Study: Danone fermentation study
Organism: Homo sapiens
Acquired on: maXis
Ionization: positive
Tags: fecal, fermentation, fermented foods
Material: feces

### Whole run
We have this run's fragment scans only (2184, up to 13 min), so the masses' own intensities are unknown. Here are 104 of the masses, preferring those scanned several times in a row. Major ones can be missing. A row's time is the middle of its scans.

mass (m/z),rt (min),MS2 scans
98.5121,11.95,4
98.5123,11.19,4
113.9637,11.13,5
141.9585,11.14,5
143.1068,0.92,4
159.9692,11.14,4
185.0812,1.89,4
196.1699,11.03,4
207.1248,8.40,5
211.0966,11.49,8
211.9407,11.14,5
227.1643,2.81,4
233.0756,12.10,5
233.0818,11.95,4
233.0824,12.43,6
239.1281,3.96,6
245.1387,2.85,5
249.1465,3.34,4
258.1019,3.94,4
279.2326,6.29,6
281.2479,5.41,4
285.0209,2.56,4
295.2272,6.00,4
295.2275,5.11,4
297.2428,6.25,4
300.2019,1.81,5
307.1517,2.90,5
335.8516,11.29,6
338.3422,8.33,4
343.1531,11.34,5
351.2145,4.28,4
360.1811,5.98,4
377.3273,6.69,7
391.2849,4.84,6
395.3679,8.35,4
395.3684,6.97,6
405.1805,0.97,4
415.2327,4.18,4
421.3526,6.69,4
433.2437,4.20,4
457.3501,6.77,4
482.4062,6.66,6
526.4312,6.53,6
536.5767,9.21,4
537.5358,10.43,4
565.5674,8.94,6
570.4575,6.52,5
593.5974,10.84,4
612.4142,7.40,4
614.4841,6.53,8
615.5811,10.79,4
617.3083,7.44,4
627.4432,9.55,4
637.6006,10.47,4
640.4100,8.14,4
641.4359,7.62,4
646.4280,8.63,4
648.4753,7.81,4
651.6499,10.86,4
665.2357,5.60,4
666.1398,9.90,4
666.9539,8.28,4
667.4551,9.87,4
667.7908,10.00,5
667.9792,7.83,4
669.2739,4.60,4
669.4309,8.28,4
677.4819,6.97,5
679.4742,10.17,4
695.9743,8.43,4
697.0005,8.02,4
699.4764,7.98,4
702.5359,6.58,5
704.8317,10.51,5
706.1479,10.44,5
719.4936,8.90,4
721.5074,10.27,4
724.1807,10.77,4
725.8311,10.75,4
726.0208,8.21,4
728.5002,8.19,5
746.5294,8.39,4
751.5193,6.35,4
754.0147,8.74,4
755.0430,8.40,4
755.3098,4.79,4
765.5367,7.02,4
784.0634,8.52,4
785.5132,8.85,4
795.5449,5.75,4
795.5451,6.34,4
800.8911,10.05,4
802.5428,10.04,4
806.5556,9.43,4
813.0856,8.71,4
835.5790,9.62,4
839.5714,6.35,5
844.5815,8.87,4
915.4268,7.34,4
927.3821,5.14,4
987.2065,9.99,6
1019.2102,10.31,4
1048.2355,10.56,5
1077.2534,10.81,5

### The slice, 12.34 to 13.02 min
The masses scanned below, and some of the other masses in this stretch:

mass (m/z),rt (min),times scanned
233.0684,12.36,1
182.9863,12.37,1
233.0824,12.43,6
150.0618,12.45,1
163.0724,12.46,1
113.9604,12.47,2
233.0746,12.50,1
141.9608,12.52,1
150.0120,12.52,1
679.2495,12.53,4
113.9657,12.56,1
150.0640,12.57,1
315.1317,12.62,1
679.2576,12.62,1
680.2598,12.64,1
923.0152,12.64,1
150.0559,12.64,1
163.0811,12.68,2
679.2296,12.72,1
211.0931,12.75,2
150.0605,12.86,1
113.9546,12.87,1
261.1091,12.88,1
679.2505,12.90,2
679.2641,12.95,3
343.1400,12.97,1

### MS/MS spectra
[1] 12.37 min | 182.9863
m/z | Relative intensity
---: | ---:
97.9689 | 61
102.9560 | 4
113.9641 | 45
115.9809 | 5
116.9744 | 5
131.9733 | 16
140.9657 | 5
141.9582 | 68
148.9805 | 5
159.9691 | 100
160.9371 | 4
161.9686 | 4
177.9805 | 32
Reads as inorganic or metal-containing ion.

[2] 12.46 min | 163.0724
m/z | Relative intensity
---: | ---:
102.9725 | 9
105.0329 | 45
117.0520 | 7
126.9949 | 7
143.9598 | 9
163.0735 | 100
Best ion formula, uncertain: C8H12NaO2+. A better scan would help confirm this.

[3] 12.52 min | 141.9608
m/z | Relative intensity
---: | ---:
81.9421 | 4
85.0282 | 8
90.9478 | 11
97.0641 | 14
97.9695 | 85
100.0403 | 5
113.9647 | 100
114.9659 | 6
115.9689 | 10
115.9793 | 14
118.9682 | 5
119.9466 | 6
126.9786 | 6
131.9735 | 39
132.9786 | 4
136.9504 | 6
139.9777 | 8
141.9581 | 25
Reads as inorganic or metal-containing ion.

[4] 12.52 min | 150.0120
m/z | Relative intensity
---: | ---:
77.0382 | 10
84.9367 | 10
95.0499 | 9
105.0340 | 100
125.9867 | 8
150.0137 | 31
Low-mass fragments fit 77.0382 C6H5+.

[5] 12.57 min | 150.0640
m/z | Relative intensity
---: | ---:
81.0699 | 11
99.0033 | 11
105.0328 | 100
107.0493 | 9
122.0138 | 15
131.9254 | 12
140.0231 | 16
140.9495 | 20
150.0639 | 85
Low-mass fragments fit 81.0699 C6H9+.

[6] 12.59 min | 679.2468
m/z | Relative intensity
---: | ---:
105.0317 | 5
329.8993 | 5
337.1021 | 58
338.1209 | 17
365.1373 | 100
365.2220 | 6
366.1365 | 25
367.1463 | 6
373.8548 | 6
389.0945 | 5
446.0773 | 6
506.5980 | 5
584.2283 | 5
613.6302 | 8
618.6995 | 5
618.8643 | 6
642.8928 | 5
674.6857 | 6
Best ion formula, uncertain: C35H35N8O5S+.
Ranked candidates for C35H34N8O5S [M+H]+:
  0.14 [C-]#[N+]C(=Cc1cc2c(s1)-c1ccc(N(C)CCOC(=O)NCc3ccc(COc4nc(N)nc5nc[nH]c45)cc3)cc1C2(C)C)C(=O)OC
  0.86 none of these

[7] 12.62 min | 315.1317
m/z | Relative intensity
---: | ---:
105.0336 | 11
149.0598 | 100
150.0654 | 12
Ranked ion formulas (unconfirmed): C10H24N2O7P+, score 0.10.

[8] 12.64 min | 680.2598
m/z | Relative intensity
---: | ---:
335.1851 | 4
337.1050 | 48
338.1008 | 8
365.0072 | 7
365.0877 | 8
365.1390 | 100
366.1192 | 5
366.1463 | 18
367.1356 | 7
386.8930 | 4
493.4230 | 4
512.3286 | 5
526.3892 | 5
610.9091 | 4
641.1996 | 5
Ranked ion formulas (unconfirmed): C38H38N3O9+, score 0.09.

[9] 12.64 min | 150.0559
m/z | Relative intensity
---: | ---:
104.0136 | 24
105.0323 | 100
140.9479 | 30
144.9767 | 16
Best ion formula, uncertain: C8H8NO2+. A better scan would help confirm this.

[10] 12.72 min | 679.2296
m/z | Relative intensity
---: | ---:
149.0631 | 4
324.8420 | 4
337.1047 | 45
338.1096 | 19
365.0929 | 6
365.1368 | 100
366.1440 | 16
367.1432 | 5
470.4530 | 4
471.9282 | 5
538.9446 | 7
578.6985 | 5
Ranked ion formulas (unconfirmed): C38H35N2O10+, score 0.12.

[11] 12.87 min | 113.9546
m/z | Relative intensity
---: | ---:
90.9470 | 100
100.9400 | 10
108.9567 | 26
Reads as inorganic or metal-containing ion. A better scan would help confirm this.

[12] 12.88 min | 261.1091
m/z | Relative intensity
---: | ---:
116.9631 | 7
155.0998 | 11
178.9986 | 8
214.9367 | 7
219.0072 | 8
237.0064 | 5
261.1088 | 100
Best ion formula, uncertain: C13H18NaO4+. Another ion of the same compound would help confirm this.

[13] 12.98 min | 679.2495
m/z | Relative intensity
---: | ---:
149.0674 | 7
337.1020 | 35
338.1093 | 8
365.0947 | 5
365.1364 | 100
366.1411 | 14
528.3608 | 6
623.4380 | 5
Ranked ion formulas (unconfirmed): C27H43N4O14S+, score 0.27.

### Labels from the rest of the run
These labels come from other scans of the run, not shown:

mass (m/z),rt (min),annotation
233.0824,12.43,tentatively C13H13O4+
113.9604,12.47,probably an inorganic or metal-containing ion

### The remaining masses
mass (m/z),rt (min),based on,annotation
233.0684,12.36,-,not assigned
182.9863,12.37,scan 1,probably an inorganic or metal-containing ion
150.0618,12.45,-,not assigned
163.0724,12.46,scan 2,tentatively C8H12NaO2+
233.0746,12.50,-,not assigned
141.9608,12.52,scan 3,probably an inorganic or metal-containing ion
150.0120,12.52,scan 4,not assigned
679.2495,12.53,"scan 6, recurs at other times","tentatively C35H35N8O5S+ (perhaps background, or a peak's tail)"
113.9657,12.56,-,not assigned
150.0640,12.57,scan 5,not assigned
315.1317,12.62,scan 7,not assigned
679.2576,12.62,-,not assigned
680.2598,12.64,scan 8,not assigned
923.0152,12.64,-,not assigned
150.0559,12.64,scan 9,tentatively C8H8NO2+
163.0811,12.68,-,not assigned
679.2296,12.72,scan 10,not assigned
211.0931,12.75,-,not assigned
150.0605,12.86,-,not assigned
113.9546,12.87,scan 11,probably an inorganic or metal-containing ion
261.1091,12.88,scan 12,tentatively C13H18NaO4+
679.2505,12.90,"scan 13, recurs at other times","not assigned (perhaps background, or a peak's tail)"
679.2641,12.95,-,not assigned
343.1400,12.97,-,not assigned